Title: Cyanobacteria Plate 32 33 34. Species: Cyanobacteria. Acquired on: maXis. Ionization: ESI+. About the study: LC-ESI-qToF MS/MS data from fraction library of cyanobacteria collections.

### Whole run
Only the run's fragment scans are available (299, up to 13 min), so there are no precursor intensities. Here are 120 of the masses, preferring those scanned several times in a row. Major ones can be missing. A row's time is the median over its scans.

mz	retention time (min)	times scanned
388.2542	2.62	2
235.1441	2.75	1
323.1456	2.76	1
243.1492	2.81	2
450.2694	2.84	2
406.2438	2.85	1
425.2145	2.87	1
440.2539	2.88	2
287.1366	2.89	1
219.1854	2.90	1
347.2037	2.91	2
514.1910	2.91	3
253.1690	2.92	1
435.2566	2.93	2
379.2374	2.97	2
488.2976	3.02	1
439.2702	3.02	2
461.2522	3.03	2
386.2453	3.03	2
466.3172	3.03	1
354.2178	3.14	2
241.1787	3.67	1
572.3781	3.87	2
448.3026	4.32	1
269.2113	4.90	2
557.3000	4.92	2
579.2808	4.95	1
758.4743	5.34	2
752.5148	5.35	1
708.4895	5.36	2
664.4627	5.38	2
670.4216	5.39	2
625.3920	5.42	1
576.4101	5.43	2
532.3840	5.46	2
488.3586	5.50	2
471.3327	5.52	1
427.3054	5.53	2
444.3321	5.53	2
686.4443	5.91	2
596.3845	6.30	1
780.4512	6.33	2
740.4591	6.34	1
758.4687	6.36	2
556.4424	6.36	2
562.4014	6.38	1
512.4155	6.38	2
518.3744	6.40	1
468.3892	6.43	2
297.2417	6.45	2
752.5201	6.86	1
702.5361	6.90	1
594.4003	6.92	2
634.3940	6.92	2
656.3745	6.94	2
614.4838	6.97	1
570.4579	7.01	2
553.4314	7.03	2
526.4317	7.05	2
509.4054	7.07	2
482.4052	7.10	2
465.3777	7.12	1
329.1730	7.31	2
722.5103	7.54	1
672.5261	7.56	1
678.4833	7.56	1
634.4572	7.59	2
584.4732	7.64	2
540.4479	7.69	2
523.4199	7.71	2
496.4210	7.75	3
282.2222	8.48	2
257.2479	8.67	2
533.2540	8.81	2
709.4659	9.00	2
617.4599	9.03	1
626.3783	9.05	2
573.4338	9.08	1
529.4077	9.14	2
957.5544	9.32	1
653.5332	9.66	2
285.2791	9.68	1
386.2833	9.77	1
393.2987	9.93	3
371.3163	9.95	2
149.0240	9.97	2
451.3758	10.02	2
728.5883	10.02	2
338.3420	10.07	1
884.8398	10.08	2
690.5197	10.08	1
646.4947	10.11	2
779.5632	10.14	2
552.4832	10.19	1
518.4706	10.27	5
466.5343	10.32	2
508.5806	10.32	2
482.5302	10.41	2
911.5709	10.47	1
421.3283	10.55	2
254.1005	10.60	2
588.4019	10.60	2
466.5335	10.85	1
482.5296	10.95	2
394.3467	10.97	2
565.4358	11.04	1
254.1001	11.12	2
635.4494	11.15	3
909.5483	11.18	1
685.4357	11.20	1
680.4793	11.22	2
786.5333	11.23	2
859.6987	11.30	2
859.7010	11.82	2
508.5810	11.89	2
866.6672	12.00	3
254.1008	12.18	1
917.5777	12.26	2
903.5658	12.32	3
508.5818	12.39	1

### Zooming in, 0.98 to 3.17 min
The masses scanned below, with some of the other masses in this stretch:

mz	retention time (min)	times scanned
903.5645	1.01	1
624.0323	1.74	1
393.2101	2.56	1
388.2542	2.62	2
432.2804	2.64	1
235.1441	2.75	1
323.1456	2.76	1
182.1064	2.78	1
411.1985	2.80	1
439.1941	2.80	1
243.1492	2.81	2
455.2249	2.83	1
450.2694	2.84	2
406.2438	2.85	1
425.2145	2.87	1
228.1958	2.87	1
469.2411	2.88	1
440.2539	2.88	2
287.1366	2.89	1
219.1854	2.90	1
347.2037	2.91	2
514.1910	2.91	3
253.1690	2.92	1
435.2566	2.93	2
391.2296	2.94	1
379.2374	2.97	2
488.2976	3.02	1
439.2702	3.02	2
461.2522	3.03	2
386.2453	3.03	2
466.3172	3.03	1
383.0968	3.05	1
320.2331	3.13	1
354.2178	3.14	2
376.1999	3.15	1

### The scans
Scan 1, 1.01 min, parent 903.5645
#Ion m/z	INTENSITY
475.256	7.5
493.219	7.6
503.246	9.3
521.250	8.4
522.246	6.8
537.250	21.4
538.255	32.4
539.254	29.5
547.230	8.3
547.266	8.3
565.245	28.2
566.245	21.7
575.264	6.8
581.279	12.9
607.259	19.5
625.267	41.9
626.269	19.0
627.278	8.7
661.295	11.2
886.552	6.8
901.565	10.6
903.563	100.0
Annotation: Tentatively C=Cc1c(C)c2cc3nc(c4c5nc(cc6[nH]c(cc1[nH]2)c(C)c6CC)C(C)=C5C(=O)OC4(O)C(=O)OC)C(CCC(=O)OCC=C(C)CCCC(C)CCCC(C)CCCC(C)C)C3C or a related isomer (C55H74N4O7, [M+H]+). A better scan would help confirm this. (p = 0.57).
Annotated peaks: m/z 475.256 C24H35N4O6+; m/z 503.246 C32H31N4O2+; m/z 521.250 C31H37O7+; m/z 522.246 C30H36NO7+; m/z 537.250 C32H33N4O4+; m/z 539.254 C33H35N2O5+; m/z 547.266 C33H39O7+; m/z 565.245 C33H33N4O5+; m/z 575.264 C35H35N4O4+; m/z 581.279 C34H37N4O5+; m/z 607.259 C35H35N4O6+; m/z 625.267 C35H37N4O7+; m/z 627.278 C35H39N4O7+; m/z 661.295 C40H41N2O7+; m/z 903.563 precursor

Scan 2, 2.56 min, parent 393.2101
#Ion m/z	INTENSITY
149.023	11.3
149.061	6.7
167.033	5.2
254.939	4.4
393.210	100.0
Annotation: Likely Octaethylene glycol, OCCOCCOCCOCCOCCOCCOCCOCCO (C16H34O9, [M+Na]+). (p = 0.83). Class: Organooxygen compounds. This ion alone may not settle the call.
Annotated peaks: m/z 149.023 C8H5O3+; m/z 167.033 C8H7O4+; m/z 393.210 precursor

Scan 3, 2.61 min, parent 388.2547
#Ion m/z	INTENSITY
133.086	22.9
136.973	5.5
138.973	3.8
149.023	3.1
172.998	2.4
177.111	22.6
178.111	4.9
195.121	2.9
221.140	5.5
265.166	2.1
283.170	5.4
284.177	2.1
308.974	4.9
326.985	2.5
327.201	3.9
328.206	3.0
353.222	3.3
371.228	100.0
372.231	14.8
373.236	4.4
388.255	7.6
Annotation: Comes out with scan 2, and together they fit one molecule, C16H34O9, as [M+Na]+ there and [M+NH4]+ here. So this ion is probably C16H38NO9+.
Annotated peaks: m/z 133.086 C6H13O3+; m/z 371.228 C16H35O9+; m/z 388.255 precursor

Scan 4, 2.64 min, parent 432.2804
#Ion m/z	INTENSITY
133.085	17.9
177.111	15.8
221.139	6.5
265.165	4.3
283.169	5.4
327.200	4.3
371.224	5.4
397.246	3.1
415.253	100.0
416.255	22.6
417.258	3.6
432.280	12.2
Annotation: Likely Nonaethylene glycol, OCCOCCOCCOCCOCCOCCOCCOCCOCCO (C18H38O10, [M+NH4]+). (p = 0.86). Class: Organooxygen compounds.
Structure candidates for C18H38O10 [M+NH4]+, most likely first: Nonaethylene glycol, OCCOCCOCCOCCOCCOCCOCCOCCOCCO 0.86; other 0.14
Annotated peaks: m/z 133.085 C6H13O3+; m/z 177.111 C8H17O4+; m/z 221.139 C10H21O5+; m/z 327.200 C14H31O8+; m/z 415.253 C18H39O10+; m/z 432.280 precursor

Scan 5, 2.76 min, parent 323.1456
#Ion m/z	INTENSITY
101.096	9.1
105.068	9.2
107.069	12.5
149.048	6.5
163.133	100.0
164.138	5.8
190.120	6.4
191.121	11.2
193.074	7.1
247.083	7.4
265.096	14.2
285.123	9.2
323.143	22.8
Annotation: Fragments with one fitting formula: 163.133 C8H19O3+, 107.069 C4H11O3+.

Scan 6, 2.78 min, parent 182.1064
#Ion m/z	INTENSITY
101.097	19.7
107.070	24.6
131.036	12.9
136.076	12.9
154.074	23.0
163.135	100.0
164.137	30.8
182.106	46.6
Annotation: Mass differences fit C2H4 to 154.074. Fragments with one fitting formula: 136.076 C8H10NO+, 101.097 C6H13O+.

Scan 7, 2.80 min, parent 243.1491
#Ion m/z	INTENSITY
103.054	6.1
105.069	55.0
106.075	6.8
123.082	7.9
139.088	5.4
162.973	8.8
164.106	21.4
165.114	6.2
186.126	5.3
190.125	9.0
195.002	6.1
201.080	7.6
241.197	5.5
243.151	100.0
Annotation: C15H19N2O+; most likely C15H18N2O as [M+H]+. No structure assigned. A better scan would help confirm this. (p = 0.80).
Annotated peaks: m/z 103.054 C8H7+; m/z 105.069 C8H9+; m/z 164.106 C10H14NO+; m/z 165.114 C10H15NO+•; m/z 243.151 precursor

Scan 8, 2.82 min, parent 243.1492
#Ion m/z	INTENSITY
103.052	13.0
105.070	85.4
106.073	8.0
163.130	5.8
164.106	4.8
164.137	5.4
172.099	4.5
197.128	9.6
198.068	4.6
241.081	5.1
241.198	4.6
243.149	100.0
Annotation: C15H19N2O+; most likely C15H18N2O as [M+H]+. No structure assigned. A better scan would help confirm this. (p = 0.76).
Annotated peaks: m/z 105.070 C8H9+; m/z 164.106 C10H14NO+; m/z 243.149 precursor

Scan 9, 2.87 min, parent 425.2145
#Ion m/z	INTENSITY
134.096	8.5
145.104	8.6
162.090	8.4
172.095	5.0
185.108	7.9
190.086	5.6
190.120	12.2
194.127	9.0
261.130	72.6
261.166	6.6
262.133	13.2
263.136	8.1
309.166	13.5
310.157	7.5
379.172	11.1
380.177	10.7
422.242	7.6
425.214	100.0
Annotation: Mass differences fit C2H6O to 379.172. Fragments with one fitting formula: 134.096 C9H12N+.

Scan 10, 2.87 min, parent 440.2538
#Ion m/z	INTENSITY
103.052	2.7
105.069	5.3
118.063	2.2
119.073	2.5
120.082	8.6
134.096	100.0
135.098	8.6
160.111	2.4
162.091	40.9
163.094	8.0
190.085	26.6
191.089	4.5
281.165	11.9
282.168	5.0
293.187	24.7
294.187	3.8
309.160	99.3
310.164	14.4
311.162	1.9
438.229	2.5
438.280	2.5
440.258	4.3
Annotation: C25H34N3O4+; most likely C25H33N3O4 as [M+H]+. No structure assigned. (p = 1.00). Class: Carboxylic acids and derivatives.
Structure candidates for C25H33N3O4 [M+H]+, most likely first: CC(C)CC(NC(=O)C(Cc1ccccc1)N(C)C(=O)C(N)Cc1ccccc1)C(=O)O (in silico) 0.16; CCC(C)C(NC(=O)C(Cc1ccccc1)N(C)C(=O)C(N)Cc1ccccc1)C(=O)O (in silico) 0.04; other 0.80
Annotated peaks: m/z 105.069 C8H9+; m/z 134.096 C9H12N+; m/z 162.091 C10H12NO+; m/z 190.085 C11H12NO2+; m/z 281.165 C18H21N2O+; m/z 293.187 C16H25N2O3+; m/z 309.160 C19H21N2O2+; m/z 440.258 precursor

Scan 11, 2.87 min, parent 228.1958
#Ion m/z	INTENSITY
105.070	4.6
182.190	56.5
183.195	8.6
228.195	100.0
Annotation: C13H26NO2+; most likely C13H25NO2 as [M+H]+. No structure assigned. (p = 0.89). Class: Carboxylic acids and derivatives.
Annotated peaks: m/z 105.070 C8H9+; m/z 182.190 C12H24N+; m/z 228.195 precursor

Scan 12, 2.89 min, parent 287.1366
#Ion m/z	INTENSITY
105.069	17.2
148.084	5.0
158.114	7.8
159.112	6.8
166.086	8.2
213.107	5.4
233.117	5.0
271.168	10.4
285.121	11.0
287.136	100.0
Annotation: Ion formula probably C14H20N2NaO3+. (p = 0.65).
Annotated peaks: m/z 105.069 C8H9+; m/z 159.112 C7H15N2O2+; m/z 166.086 C9H12NO2+; m/z 233.117 C14H17O3+; m/z 287.136 precursor

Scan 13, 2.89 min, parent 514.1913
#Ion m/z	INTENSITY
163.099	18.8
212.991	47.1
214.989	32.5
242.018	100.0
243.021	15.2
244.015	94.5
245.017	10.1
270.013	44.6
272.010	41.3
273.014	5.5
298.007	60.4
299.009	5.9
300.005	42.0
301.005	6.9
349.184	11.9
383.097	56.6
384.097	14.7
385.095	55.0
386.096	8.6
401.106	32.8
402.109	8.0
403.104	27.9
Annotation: C23H37BrN3O5+; most likely C23H36BrN3O5 as [M+H]+. No structure assigned. (p = 0.79).
Annotated peaks: m/z 163.099 C10H13NO+•; m/z 212.991 C9H10BrO+; m/z 242.018 C10H13BrNO+; m/z 298.007 C12H13BrNO3+; m/z 383.097 C17H24BrN2O3+; m/z 401.106 C17H26BrN2O4+

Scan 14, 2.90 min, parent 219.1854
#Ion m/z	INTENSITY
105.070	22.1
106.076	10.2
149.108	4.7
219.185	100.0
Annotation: C14H23N2+; most likely C14H22N2 as [M+H]+. No structure assigned. (p = 0.88).
Annotated peaks: m/z 105.070 C8H9+; m/z 149.108 C9H13N2+; m/z 219.185 precursor

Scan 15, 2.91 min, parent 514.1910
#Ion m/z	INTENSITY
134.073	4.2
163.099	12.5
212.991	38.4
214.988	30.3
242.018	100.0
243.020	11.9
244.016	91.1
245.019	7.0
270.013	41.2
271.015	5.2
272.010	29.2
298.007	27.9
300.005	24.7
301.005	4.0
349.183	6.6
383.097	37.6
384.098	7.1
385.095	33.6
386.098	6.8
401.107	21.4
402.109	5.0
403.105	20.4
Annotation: C23H37BrN3O5+; most likely C23H36BrN3O5 as [M+H]+. No structure assigned. (p = 0.79).
Annotated peaks: m/z 163.099 C10H13NO+•; m/z 212.991 C9H10BrO+; m/z 298.007 C12H13BrNO3+; m/z 383.097 C17H24BrN2O3+; m/z 401.107 C17H26BrN2O4+

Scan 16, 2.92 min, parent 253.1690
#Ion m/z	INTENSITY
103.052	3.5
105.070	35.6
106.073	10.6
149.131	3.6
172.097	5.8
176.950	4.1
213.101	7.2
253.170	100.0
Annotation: C17H21N2+; most likely C17H20N2 as [M+H]+. No structure assigned. A better scan would help confirm this. (p = 0.77).
Structure candidates for C17H20N2 [M+H]+, most likely first: N,N'-bis(2,4-dimethylphenyl)methanimidamide, Cc1ccc(N=CNc2ccc(C)cc2C)c(C)c1 0.15; other 0.85
Annotated peaks: m/z 105.070 C8H9+; m/z 149.131 C11H17+; m/z 253.170 precursor

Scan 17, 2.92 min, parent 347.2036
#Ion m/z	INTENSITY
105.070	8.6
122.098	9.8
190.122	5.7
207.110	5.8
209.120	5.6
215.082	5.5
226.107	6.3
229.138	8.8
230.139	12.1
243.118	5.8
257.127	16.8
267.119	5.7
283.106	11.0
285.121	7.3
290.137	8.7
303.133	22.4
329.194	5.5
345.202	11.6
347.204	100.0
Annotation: Mass differences fit H2O to 329.194. Fragments with one fitting formula: 105.070 C8H9+.

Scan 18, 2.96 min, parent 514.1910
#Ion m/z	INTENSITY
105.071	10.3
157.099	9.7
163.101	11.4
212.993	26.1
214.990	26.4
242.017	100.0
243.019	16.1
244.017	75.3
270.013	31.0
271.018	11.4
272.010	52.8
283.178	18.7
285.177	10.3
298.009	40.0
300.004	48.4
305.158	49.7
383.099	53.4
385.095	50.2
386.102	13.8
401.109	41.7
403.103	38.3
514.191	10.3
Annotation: C23H37BrN3O5+; most likely C23H36BrN3O5 as [M+H]+. No structure assigned. (p = 0.77).
Annotated peaks: m/z 242.017 C10H13BrNO+; m/z 244.017 C6H15BrNO4+; m/z 283.178 C15H25NO4+•; m/z 298.009 C12H13BrNO3+; m/z 305.158 C14H30BrN2+; m/z 403.103 C20H24BrN2O2+; m/z 514.191 precursor

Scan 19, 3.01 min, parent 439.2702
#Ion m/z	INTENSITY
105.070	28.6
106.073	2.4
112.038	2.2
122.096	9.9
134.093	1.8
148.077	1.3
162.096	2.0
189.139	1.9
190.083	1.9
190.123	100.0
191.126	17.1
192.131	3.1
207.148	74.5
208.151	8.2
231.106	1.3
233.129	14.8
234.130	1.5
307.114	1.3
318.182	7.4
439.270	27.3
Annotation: C25H35N4O3+; most likely C25H34N4O3 as [M+H]+. No structure assigned. (p = 0.98).
Structure candidates for C25H34N4O3 [M+H]+, most likely first: NCCCC(=O)NC(Cc1ccccc1)C(=O)NCCCC(=O)NCCc1ccccc1 (in silico) 0.12; other 0.88
Annotated peaks: m/z 105.070 C8H9+; m/z 122.096 C8H12N+; m/z 190.123 C12H16NO+; m/z 207.148 C12H19N2O+; m/z 233.129 C13H17N2O2+; m/z 318.182 C17H24N3O3+; m/z 439.270 precursor

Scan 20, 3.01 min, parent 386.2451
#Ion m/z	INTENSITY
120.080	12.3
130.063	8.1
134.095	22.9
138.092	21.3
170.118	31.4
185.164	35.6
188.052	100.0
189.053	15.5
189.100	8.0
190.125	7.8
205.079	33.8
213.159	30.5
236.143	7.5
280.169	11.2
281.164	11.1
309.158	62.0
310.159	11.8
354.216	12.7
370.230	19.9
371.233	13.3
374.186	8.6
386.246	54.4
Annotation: Fragments with one fitting formula: 170.118 C9H16NO2+, 138.092 C8H12NO+, 120.080 C8H10N+.

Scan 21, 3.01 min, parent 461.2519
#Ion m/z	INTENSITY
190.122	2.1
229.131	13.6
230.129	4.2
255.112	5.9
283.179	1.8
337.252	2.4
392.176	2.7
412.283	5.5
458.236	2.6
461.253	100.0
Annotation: Appears at about the same time as scan 19, and together they fit one molecule, C25H34N4O3, as [M+H]+ there and [M+Na]+ here. That would make the ion C25H34N4NaO3+.
Annotated peaks: m/z 190.122 C12H16NO+; m/z 229.131 C12H18N2NaO+; m/z 230.129 C13H16N3O+; m/z 255.112 C15H15N2O2+; m/z 461.253 precursor

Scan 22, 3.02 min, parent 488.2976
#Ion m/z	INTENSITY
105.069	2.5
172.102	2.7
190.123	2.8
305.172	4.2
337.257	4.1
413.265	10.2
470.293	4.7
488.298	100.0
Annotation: Composition C26H43NNaO6+; not identified further. (p = 0.94). Class: Steroids and steroid derivatives.
Structure candidates for C26H43NO6 [M+Na]+, most likely first: CC(CCC(=O)NCC(=O)O)C1CCC2C3CC(O)C4CC(O)CCC4(C)C3CC(O)C12C 0.12; CC(CCC(=O)NCC(=O)O)C1CCC2C3(O)CCC4CC(O)CCC4(C)C3CC(O)C12C 0.06; glycohyocholic acid, CC(CCC(=O)NCC(=O)O)C1CCC2C3C(O)C(O)C4CC(O)CCC4(C)C3CCC12C 0.05; other 0.77
Annotated peaks: m/z 105.069 C8H9+; m/z 190.123 C12H16NO+; m/z 305.172 C16H26NaO4+; m/z 337.257 C17H37O6+; m/z 413.265 C24H38NaO4+; m/z 488.298 precursor

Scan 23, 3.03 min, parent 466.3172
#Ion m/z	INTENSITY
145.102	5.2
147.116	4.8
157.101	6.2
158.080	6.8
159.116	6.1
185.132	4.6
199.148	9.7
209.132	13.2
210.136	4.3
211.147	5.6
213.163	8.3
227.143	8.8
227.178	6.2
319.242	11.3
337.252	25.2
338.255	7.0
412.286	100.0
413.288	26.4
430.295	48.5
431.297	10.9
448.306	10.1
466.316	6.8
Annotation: [M+H]+ of glycocholic acid (C26H43NO6); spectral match. CC(CCC(=O)NCC(=O)O)C1CCC2C3C(O)CC4CC(O)CCC4(C)C3CC(O)C12C.
Annotated peaks: m/z 157.101 C12H13+; m/z 158.080 C7H12NO3+; m/z 159.116 C12H15+; m/z 185.132 C14H17+; m/z 199.148 C15H19+; m/z 209.132 C16H17+; m/z 211.147 C16H19+; m/z 213.163 C16H21+; m/z 227.143 C16H19O+; m/z 227.178 C17H23+; m/z 319.242 C24H31+; m/z 337.252 C24H33O+; m/z 412.286 C26H38NO3+; m/z 430.295 C26H40NO4+; m/z 448.306 C26H42NO5+; m/z 466.316 precursor

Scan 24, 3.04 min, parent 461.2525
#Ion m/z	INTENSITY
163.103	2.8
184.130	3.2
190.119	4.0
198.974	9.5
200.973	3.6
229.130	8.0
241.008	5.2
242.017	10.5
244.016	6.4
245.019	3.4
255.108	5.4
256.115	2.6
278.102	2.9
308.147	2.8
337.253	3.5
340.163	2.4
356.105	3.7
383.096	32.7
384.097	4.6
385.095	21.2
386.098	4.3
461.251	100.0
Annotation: Appears at about the same time as scan 19, and the two masses fit one molecule, C25H34N4O3, as [M+H]+ there and [M+Na]+ here. So this ion is probably C25H34N4NaO3+.

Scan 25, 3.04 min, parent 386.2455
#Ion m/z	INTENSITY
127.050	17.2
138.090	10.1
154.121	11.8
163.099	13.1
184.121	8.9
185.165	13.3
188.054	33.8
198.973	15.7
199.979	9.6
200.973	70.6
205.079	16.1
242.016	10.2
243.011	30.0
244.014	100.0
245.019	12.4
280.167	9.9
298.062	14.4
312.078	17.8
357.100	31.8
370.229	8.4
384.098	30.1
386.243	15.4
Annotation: Fragments with one fitting formula: 127.050 C5H7N2O2+.

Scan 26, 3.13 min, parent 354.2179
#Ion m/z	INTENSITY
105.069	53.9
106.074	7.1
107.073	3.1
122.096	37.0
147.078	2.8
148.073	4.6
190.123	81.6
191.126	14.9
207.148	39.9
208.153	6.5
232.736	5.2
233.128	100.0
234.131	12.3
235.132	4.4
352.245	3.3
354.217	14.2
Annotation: C21H28N3O2+; most likely C21H27N3O2 as [M+H]+. No structure assigned. (p = 0.98).
Annotated peaks: m/z 105.069 C8H9+; m/z 122.096 C8H12N+; m/z 190.123 C12H16NO+; m/z 207.148 C12H19N2O+; m/z 233.128 C13H17N2O2+; m/z 354.217 precursor

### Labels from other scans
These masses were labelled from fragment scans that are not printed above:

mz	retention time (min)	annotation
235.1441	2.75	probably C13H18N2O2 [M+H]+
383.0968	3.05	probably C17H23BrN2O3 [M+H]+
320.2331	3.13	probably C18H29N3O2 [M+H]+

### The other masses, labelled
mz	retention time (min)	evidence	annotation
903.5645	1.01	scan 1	tentatively C=Cc1c(C)c2cc3nc(c4c5nc(cc6[nH]c(cc1[nH]2)c(C)c6CC)C(C)=C5C(=O)OC4(O)C(=O)OC)C(CCC(=O)OCC=C(C)CCCC(C)CCCC(C)CCCC(C)C)C3C or an isomer, C55H74N4O7 [M+H]+
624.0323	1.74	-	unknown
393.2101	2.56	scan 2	likely Octaethylene glycol, C16H34O9 [M+Na]+, usually a lab contaminant
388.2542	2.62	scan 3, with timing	probably [M+NH4]+ of the molecule that gives 393.2101 (likely Octaethylene glycol), usually a lab contaminant
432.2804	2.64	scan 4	likely Nonaethylene glycol, C18H38O10 [M+NH4]+, usually a lab contaminant
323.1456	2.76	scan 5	unknown
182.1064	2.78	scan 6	unknown
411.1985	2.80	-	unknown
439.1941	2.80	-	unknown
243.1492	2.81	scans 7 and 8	probably C15H18N2O [M+H]+
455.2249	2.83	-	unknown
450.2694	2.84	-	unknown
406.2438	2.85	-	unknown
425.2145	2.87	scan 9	unknown
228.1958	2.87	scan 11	probably C13H25NO2 [M+H]+
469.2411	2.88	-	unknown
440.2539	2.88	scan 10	probably C25H33N3O4 [M+H]+
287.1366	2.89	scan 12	tentatively C14H20N2NaO3+
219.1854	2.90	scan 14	probably C14H22N2 [M+H]+
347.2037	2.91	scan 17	unknown
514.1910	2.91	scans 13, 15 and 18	probably C23H36BrN3O5 [M+H]+
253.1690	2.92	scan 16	probably C17H20N2 [M+H]+
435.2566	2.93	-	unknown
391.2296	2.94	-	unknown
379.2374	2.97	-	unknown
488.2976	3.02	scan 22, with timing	probably [M+Na]+ of the molecule that gives 466.3172 (putatively glycocholic acid)
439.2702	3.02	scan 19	probably C25H34N4O3 [M+H]+
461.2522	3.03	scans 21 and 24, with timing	probably [M+Na]+ of the molecule that gives 439.2702 (C25H34N4O3)
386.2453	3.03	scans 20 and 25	unknown
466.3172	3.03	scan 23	putatively glycocholic acid, C26H43NO6 [M+H]+
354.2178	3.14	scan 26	probably C21H27N3O2 [M+H]+
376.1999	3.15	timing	probably [M+Na]+ of the molecule that gives 354.2178 (C21H27N3O2)

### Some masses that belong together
- At 2.56 min, 2 masses probably come from one molecule, likely Octaethylene glycol (C16H34O9), usually a lab contaminant: 393.2101 [M+Na]+ and 388.2542 [M+NH4]+.
- At 3.02 min, 2 masses probably come from one molecule, C25H34N4O3: 439.2702 [M+H]+ and 461.2522 [M+Na]+.
- At 3.03 min, 2 masses probably come from one molecule, putatively glycocholic acid (C26H43NO6): 466.3172 [M+H]+ and 488.2976 [M+Na]+.
- At 3.14 min, 2 masses probably come from one molecule, C21H27N3O2: 354.2178 [M+H]+ and 376.1999 [M+Na]+.